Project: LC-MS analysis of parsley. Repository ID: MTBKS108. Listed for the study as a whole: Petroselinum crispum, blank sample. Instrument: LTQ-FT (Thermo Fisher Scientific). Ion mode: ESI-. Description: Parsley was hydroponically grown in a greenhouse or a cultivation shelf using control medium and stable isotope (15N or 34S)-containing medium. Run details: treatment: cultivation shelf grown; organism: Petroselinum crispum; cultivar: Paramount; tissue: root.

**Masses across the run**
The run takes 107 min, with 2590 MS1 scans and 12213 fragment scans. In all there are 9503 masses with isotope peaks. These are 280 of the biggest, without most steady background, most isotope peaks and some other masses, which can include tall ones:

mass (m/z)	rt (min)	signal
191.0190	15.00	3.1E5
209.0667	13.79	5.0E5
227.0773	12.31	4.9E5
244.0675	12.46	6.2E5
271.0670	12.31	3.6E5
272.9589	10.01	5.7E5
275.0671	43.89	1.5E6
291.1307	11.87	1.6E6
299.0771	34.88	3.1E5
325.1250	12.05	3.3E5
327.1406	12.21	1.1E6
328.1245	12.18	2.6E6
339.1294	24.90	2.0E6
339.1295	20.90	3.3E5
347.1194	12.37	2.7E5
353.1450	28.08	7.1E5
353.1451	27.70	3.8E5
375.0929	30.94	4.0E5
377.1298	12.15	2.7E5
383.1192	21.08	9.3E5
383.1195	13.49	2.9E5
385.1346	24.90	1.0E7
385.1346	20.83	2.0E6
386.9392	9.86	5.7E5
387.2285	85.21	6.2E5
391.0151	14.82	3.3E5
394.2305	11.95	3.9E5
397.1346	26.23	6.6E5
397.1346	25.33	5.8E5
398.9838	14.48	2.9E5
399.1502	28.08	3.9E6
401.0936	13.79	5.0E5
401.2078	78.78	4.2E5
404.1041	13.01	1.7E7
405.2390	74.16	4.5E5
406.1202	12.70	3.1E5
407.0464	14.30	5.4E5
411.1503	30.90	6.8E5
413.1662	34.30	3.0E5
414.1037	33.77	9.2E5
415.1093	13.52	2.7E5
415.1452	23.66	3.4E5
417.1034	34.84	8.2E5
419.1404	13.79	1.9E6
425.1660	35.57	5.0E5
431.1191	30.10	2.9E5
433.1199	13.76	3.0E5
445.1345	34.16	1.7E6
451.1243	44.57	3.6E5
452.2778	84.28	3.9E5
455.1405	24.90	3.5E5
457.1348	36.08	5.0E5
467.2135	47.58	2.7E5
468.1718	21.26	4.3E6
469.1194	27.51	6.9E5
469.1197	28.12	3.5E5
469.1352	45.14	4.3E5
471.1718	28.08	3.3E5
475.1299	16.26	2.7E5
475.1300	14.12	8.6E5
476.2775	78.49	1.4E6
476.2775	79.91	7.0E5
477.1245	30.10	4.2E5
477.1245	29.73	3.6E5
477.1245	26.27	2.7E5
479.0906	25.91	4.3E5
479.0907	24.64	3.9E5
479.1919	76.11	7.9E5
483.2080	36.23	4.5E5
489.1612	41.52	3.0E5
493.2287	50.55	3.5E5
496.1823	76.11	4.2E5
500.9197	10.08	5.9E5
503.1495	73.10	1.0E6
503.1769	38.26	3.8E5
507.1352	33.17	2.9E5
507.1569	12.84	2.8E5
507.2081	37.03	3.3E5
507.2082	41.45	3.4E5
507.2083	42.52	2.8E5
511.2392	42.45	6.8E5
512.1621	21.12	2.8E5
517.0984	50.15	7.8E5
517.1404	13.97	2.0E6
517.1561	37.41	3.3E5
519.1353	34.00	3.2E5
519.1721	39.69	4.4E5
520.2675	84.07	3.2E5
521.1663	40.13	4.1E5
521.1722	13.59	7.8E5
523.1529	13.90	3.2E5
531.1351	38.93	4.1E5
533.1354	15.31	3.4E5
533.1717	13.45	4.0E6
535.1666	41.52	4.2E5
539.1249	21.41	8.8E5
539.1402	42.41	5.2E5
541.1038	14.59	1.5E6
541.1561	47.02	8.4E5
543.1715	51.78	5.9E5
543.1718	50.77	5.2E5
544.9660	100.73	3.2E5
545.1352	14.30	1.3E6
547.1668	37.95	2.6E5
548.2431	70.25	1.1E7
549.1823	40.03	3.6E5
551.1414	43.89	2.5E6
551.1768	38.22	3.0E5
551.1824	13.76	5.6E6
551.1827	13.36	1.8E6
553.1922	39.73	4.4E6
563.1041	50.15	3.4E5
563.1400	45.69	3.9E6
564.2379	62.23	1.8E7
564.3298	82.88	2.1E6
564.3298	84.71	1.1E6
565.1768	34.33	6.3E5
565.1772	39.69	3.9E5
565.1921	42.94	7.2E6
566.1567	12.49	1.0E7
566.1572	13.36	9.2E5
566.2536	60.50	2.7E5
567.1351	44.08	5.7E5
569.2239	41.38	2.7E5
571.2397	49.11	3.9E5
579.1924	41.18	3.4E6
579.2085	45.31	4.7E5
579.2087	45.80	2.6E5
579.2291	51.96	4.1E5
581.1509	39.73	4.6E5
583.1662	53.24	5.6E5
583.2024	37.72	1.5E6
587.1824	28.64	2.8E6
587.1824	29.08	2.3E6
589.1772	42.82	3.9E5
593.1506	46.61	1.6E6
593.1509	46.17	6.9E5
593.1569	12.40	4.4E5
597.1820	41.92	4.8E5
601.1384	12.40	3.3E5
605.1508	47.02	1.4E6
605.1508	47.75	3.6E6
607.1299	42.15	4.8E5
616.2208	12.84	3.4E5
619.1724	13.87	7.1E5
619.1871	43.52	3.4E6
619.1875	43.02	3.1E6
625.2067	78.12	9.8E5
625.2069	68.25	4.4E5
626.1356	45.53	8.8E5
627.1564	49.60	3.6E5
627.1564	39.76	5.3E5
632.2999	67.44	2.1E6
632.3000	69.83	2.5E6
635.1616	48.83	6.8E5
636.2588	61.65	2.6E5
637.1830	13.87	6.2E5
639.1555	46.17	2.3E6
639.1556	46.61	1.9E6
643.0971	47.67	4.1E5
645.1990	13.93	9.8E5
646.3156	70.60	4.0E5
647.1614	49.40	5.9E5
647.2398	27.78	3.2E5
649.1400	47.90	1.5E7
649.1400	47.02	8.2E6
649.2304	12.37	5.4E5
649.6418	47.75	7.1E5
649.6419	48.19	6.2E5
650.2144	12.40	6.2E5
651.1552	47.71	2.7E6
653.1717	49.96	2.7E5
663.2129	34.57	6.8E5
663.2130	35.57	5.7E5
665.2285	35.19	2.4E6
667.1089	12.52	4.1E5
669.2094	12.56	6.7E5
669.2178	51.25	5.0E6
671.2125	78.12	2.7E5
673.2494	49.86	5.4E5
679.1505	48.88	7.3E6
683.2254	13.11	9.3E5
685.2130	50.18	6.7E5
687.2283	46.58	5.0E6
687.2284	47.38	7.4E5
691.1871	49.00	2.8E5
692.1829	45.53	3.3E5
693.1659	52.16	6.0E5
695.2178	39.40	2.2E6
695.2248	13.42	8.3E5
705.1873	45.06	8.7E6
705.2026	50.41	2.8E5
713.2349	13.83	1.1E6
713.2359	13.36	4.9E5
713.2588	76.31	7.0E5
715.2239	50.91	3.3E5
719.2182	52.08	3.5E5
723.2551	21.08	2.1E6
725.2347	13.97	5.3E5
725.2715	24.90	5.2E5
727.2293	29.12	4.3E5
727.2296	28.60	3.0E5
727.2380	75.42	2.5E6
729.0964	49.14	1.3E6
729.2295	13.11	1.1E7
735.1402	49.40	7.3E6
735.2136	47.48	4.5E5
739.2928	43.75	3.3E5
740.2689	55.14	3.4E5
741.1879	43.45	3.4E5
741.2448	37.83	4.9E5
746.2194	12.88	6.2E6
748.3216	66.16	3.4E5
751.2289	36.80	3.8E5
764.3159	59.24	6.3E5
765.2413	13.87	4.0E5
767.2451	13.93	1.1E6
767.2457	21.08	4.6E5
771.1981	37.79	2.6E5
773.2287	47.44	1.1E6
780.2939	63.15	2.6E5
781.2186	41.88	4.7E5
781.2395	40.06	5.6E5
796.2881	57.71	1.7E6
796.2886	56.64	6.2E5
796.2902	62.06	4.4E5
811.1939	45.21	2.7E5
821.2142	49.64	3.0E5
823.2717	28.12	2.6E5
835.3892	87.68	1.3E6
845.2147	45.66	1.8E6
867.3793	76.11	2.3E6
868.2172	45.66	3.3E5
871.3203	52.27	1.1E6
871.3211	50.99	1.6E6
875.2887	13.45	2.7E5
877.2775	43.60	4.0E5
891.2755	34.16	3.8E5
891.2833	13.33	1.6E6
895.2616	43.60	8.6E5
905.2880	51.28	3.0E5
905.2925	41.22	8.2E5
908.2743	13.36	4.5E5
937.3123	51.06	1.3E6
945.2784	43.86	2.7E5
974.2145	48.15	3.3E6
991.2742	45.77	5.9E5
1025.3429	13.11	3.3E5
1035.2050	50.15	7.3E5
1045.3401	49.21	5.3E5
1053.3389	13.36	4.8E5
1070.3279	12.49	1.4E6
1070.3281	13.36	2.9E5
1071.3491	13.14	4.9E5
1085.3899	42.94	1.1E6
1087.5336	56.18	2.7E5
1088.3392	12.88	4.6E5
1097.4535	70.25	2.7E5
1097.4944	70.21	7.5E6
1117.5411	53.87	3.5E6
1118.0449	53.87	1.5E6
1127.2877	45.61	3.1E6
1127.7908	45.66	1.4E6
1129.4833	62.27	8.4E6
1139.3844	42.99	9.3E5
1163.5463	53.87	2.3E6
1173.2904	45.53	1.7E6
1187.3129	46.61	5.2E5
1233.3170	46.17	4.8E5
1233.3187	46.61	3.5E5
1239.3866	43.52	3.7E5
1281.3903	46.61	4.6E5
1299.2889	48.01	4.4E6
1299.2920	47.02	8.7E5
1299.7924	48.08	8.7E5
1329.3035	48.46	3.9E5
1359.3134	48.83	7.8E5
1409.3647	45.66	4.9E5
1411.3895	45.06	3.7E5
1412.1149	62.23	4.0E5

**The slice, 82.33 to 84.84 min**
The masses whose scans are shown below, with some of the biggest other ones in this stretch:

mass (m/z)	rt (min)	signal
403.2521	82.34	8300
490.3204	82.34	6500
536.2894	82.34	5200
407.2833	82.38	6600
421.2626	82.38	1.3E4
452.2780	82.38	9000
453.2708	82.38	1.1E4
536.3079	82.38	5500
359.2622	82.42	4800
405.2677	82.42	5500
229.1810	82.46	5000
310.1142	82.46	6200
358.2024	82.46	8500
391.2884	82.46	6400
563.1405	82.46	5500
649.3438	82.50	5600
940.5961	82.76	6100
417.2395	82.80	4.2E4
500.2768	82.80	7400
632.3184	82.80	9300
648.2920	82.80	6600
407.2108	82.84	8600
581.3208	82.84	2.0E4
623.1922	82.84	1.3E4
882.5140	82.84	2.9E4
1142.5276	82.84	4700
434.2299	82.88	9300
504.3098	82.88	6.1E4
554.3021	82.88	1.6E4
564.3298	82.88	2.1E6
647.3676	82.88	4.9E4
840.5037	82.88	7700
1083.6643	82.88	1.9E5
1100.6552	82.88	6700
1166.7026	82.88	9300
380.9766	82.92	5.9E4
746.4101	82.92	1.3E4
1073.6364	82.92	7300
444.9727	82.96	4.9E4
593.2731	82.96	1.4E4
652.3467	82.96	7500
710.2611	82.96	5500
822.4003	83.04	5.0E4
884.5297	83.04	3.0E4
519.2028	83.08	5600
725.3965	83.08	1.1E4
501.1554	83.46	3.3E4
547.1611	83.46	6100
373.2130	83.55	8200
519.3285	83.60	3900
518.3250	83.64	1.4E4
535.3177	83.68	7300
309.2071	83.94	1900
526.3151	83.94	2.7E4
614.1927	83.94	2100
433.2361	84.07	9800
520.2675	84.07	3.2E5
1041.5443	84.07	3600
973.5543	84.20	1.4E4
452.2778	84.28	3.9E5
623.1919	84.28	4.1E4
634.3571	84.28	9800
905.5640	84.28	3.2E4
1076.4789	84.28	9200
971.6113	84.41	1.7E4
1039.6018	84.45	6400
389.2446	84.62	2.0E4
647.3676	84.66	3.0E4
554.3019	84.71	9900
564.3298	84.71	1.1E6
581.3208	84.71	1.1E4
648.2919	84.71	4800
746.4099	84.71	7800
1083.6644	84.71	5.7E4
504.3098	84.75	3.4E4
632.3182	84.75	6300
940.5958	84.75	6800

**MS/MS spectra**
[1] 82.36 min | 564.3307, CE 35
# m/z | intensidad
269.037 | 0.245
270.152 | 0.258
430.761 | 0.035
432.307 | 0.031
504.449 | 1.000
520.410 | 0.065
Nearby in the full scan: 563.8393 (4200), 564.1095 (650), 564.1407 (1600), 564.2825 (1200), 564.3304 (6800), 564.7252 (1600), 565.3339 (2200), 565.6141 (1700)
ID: Ion formula probably C27H51NO9P-. This scan alone may not settle the call. Much of the strong signal is not assigned to this ion. The spectrum may be mixed.

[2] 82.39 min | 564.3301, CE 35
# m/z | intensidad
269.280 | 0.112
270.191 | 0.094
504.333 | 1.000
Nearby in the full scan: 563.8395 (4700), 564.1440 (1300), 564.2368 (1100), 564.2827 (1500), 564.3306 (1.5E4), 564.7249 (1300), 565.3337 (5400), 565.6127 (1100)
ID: Ion formula probably C27H51NO9P-. This scan alone may not settle the call.

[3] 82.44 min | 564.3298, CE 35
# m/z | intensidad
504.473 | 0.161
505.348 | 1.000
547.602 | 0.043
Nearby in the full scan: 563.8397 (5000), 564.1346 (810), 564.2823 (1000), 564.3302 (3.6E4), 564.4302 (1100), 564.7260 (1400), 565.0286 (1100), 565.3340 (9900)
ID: Ion formula probably C27H51NO9P-. This scan alone may not settle the call. Much of the strong signal is not assigned to this ion.

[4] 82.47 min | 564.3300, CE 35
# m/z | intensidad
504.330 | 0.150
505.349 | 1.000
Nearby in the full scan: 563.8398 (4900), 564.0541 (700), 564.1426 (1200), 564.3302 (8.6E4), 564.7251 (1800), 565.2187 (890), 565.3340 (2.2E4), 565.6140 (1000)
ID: Ion formula probably C27H51NO9P-. This scan alone may not settle the call. Much of the strong signal is not assigned to this ion.

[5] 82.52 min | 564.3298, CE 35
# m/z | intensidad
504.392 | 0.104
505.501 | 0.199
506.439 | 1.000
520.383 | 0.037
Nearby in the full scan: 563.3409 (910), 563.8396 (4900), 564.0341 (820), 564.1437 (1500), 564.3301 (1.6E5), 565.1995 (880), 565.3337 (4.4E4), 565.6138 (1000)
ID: Ion formula C27H51NO9P-; adduct and structure open. This scan alone may not settle the call. Much of the strong signal is not assigned to this ion.

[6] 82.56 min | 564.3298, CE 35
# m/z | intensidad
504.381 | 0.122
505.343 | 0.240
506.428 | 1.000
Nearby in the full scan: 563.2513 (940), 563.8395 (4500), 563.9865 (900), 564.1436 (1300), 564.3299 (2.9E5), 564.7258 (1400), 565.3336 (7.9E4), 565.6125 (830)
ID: Ion formula C27H51NO9P-; adduct and structure open. This scan alone may not settle the call. Much of the strong signal is not assigned to this ion.

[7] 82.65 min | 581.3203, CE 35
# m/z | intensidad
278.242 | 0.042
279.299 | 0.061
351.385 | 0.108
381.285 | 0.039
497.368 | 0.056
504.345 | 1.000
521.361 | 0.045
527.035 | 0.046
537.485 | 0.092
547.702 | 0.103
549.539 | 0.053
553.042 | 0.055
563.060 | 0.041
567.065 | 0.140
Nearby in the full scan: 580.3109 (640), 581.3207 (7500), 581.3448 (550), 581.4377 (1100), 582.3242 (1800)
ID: This mass peaks at the same time as that of scan 1, and together they fit one molecule, C26H50NO7P, as [M+HCOO]- there and [M+NO3]- here. From this scan alone: Candidate ion formulas, none certain: C35H44F3N2S- 0.09.

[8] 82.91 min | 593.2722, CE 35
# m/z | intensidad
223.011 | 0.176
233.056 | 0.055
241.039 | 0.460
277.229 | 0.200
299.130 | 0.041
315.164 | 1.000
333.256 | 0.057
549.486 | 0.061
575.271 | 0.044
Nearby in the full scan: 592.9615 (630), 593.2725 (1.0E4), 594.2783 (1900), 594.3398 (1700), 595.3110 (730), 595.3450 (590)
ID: No annotation.

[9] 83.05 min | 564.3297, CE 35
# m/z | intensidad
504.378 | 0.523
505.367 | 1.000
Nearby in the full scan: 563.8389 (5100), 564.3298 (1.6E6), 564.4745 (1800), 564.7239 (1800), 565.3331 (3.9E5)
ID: Ion formula probably C27H51NO9P-. This scan alone may not settle the call. Much of the strong signal is not assigned to this ion.

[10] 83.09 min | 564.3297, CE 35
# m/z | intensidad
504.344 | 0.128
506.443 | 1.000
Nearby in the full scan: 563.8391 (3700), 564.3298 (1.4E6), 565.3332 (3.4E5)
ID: Ion formula probably C27H51NO9P-. This scan alone may not settle the call. Much of the strong signal is not assigned to this ion.

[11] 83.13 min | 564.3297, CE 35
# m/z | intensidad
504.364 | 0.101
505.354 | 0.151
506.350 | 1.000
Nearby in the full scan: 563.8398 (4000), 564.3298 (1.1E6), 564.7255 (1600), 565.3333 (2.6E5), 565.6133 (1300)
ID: Ion formula probably C27H51NO9P-. This scan alone may not settle the call.

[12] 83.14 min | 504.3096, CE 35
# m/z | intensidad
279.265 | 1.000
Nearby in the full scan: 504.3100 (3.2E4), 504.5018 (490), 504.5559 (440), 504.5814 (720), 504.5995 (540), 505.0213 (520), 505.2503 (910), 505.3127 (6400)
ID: Ion formula C25H47NO7P-; adduct and structure open. This scan alone may not settle the call.

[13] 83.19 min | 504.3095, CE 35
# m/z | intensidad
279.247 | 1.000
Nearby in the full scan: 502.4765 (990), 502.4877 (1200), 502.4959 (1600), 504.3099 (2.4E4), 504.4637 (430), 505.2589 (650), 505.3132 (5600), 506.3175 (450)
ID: Ion formula probably C25H47NO7P-.

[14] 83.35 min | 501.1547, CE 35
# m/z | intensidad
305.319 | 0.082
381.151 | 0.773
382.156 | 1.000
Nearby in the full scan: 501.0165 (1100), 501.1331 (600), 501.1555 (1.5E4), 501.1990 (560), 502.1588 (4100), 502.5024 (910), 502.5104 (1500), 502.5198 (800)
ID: Candidate ion formulas, none certain: C21H29N2O10S- 0.46.

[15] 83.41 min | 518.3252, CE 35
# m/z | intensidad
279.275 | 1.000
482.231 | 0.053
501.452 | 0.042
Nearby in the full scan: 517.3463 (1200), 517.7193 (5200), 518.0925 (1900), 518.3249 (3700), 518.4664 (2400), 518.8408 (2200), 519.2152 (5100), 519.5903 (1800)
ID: Ion formula probably C26H49NO7P-. This scan alone may not settle the call. Much of the strong signal is not assigned to this ion. The spectrum may be mixed.

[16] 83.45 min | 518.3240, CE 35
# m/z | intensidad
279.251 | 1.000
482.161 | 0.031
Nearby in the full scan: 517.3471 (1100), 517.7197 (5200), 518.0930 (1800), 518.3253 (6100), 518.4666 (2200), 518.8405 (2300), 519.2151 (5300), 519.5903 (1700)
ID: Ion formula probably C26H49NO7P-. This scan alone may not settle the call. Much of the strong signal is not assigned to this ion. The spectrum may be mixed.

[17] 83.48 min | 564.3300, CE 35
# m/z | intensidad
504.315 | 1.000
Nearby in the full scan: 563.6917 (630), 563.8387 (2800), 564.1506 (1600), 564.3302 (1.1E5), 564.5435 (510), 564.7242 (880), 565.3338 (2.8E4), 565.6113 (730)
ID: Ion formula probably C27H51NO9P-. This scan alone may not settle the call.

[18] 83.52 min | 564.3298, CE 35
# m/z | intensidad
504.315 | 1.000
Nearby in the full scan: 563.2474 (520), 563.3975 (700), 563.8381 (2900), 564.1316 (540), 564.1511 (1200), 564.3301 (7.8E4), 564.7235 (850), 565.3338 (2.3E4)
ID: Ion formula probably C27H51NO9P-. This scan alone may not settle the call.

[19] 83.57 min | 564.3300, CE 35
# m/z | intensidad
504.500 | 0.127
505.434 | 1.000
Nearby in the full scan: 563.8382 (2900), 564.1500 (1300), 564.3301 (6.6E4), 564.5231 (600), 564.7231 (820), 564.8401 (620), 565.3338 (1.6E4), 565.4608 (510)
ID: Ion formula probably C27H51NO9P-. This scan alone may not settle the call. Much of the strong signal is not assigned to this ion.

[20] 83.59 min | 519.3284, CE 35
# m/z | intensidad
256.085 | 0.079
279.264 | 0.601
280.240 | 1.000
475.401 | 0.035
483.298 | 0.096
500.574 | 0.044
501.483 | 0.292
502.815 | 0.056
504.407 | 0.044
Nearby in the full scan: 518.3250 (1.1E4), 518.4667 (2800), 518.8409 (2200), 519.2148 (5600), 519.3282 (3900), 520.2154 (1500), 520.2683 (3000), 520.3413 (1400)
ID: Ion formula probably C26H49NO7P-. The selected precursor is its M+1 isotope peak. The spectrum may be mixed.

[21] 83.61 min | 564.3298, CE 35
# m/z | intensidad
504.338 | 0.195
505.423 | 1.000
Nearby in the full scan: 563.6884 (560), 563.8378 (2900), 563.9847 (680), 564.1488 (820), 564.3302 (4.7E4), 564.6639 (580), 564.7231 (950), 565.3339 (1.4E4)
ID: Ion formula probably C27H51NO9P-. This scan alone may not settle the call. Much of the strong signal is not assigned to this ion.

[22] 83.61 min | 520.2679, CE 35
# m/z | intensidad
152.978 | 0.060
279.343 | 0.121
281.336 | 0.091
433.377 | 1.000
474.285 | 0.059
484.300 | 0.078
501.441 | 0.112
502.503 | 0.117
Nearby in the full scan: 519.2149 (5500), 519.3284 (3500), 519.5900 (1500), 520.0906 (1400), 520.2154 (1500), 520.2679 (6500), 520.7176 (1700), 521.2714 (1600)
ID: Ion formula probably C24H43NO9P-. This scan alone may not settle the call. Much of the strong signal is not assigned to this ion. The spectrum may be mixed.

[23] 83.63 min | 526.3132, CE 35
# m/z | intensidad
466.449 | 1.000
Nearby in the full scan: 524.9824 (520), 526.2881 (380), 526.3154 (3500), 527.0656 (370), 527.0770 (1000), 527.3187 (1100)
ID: Ion formula probably C24H49NO9P-. This scan alone may not settle the call. Much of the strong signal is not assigned to this ion.

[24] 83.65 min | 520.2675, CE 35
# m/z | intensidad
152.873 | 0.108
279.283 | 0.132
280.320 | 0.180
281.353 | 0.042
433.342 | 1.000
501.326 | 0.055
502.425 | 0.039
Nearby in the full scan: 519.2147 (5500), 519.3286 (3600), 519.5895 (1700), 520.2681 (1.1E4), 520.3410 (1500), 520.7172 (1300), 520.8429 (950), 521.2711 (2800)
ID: Ion formula probably C24H43NO9P-. This scan alone may not settle the call. Much of the strong signal is not assigned to this ion.

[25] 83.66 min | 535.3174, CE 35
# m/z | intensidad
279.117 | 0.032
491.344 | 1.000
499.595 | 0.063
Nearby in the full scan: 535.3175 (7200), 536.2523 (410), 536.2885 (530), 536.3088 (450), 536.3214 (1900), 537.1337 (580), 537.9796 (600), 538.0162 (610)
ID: Candidate ion formulas, none certain: C24H47N4O7S- 0.52. Top candidate: [M-H]- of C24H48N4O7S.

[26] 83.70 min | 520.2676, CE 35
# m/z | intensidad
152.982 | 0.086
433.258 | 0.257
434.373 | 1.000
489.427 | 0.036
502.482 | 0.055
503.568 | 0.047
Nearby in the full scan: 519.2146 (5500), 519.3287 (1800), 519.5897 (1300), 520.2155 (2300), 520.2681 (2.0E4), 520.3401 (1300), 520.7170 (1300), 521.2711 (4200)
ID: Ion formula probably C24H43NO9P-. This scan alone may not settle the call. Much of the strong signal is not assigned to this ion.

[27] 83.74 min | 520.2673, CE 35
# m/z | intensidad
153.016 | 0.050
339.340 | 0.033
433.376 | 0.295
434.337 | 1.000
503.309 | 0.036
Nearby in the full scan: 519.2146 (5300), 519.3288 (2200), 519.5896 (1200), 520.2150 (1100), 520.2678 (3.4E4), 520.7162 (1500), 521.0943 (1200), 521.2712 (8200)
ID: Ion formula probably C24H43NO9P-. This scan alone may not settle the call. Much of the strong signal is not assigned to this ion.

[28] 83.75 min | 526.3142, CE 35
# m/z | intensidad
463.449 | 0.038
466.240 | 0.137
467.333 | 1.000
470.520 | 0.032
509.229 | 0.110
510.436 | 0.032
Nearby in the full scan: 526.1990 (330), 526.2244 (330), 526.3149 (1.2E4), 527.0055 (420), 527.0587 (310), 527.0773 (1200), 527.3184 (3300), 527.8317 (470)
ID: Ion formula probably C24H49NO9P-. This scan alone may not settle the call. Much of the strong signal is not assigned to this ion.

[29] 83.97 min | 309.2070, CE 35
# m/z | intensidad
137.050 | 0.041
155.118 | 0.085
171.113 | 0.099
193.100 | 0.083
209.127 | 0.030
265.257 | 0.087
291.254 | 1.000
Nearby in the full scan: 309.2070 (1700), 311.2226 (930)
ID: Ion formula probably C18H29O4-. Much of the strong signal is not assigned to this ion.

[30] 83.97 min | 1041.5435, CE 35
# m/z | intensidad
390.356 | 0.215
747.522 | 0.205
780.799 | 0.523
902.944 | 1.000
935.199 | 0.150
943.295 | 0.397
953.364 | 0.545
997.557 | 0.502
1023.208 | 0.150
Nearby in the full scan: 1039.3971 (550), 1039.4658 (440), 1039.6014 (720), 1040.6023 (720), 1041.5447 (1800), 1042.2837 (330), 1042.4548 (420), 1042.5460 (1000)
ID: Ion formula probably C48H87N2O18P2-. Another ion of the same compound would help confirm this. Much of the strong signal is not assigned to this ion.

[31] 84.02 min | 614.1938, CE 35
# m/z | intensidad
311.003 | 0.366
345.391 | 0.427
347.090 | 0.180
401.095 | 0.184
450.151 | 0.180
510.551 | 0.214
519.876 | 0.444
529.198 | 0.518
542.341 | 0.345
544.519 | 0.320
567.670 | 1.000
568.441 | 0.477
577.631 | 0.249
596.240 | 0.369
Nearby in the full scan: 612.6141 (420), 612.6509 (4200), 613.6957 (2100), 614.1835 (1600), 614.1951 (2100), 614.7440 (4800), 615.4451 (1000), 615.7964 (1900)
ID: Ion formula probably C31H31F3N3O5S-. Much of the strong signal is not assigned to this ion. The spectrum may be mixed.

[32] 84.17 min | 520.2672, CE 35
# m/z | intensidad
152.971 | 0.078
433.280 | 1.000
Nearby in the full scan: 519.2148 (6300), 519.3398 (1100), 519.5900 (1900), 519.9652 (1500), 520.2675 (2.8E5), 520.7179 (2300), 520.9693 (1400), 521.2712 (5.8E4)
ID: Ion formula C24H43NO9P-; adduct and structure open. This scan alone may not settle the call.

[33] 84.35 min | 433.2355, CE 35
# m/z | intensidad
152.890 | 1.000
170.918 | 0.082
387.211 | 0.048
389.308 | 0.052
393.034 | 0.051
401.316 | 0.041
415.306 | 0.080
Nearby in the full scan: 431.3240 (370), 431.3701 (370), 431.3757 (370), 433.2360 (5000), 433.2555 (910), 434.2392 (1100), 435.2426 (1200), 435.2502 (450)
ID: Ion formula probably C21H38O7P-. This scan alone may not settle the call. Much of the strong signal is not assigned to this ion.

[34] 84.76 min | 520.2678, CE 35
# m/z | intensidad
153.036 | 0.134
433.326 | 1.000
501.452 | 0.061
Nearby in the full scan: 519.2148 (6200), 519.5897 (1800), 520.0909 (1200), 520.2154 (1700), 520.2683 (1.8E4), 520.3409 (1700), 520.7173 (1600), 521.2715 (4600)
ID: Ion formula probably C24H43NO9P-. This scan alone may not settle the call. Much of the strong signal is not assigned to this ion.

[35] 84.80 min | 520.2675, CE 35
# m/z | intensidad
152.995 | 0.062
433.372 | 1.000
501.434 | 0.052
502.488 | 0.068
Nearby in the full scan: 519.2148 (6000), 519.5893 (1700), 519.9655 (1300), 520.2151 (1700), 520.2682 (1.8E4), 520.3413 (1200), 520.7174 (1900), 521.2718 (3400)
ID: Ion formula probably C24H43NO9P-. Much of the strong signal is not assigned to this ion.

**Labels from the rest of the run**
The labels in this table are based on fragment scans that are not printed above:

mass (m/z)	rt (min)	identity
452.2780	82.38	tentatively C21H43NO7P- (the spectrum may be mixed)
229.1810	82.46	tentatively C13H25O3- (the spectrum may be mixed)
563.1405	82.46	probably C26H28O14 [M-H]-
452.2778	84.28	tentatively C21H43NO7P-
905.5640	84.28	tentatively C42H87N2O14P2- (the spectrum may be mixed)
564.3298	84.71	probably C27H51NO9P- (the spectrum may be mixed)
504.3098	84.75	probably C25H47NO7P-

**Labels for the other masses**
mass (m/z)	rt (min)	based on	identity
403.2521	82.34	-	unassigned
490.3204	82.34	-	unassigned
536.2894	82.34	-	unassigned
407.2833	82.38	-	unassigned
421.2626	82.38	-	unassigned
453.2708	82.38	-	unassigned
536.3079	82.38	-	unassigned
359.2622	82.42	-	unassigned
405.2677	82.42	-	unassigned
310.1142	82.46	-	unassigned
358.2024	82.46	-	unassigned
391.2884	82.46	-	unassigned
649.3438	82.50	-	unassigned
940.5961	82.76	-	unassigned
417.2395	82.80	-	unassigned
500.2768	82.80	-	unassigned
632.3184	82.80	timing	probably [M+HCOO+HCOONa]- of the molecule that gives 564.3298 (tentatively C26H50NO7P)
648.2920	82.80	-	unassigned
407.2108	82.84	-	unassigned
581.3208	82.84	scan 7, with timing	probably [M+NO3]- of the molecule that gives 564.3298 (tentatively C26H50NO7P)
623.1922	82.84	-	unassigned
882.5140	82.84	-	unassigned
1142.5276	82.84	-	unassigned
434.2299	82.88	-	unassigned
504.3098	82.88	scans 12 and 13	probably C25H47NO7P-
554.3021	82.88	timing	probably [M+Cl]- of the molecule that gives 564.3298 (tentatively C26H50NO7P)
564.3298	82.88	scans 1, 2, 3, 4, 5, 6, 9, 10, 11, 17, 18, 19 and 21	tentatively C27H51NO9P- (the spectrum may be mixed), which with 554.3021, 581.3208 and 632.3184 fits [M+HCOO]- of C26H50NO7P
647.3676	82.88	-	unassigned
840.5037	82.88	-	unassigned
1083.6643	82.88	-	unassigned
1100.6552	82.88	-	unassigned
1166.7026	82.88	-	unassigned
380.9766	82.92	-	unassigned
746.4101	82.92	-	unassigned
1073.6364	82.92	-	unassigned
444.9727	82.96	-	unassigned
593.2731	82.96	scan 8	unassigned
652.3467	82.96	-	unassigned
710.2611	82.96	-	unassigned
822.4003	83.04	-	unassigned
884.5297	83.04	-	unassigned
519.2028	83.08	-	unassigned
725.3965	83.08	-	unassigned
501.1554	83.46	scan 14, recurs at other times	unassigned (perhaps background, or a peak's tail)
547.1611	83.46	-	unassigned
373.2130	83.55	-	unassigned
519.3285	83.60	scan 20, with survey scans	probably an isotope peak of 518.3250
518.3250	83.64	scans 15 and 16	tentatively C26H49NO7P- (the spectrum may be mixed)
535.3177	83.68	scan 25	unassigned
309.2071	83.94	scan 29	tentatively C18H29O4- (the spectrum may be mixed)
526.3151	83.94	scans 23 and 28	tentatively C24H49NO9P- (the spectrum may be mixed)
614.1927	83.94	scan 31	tentatively C31H31F3N3O5S- (the spectrum may be mixed)
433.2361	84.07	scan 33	tentatively C21H38O7P- (the spectrum may be mixed)
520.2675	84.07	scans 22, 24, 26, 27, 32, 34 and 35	tentatively C24H43NO9P- (the spectrum may be mixed)
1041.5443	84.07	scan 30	tentatively C48H87N2O18P2- (the spectrum may be mixed)
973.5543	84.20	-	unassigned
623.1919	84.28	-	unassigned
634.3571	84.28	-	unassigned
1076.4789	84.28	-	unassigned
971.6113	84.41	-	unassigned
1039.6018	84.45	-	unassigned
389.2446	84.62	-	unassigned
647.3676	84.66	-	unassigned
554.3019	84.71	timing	probably [M+Cl]- of the molecule that gives 564.3298 (C26H50NO7P)
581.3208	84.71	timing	probably [M+NO3]- of the molecule that gives 564.3298 (C26H50NO7P)
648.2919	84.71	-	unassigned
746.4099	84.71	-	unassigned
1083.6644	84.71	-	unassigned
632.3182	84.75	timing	probably [M+HCOO+HCOONa]- of the molecule that gives 564.3298 (C26H50NO7P)
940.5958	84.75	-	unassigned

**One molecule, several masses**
- At 82.88 min, 4 masses probably come from one molecule, C26H50NO7P: 564.3298 [M+HCOO]-, 554.3021 [M+Cl]-, 581.3208 [M+NO3]- and 632.3184 [M+HCOO+HCOONa]-.
- At 84.71 min, 4 masses probably come from one molecule, C26H50NO7P: 564.3298 [M+HCOO]-, 554.3019 [M+Cl]-, 581.3208 [M+NO3]- and 632.3182 [M+HCOO+HCOONa]-.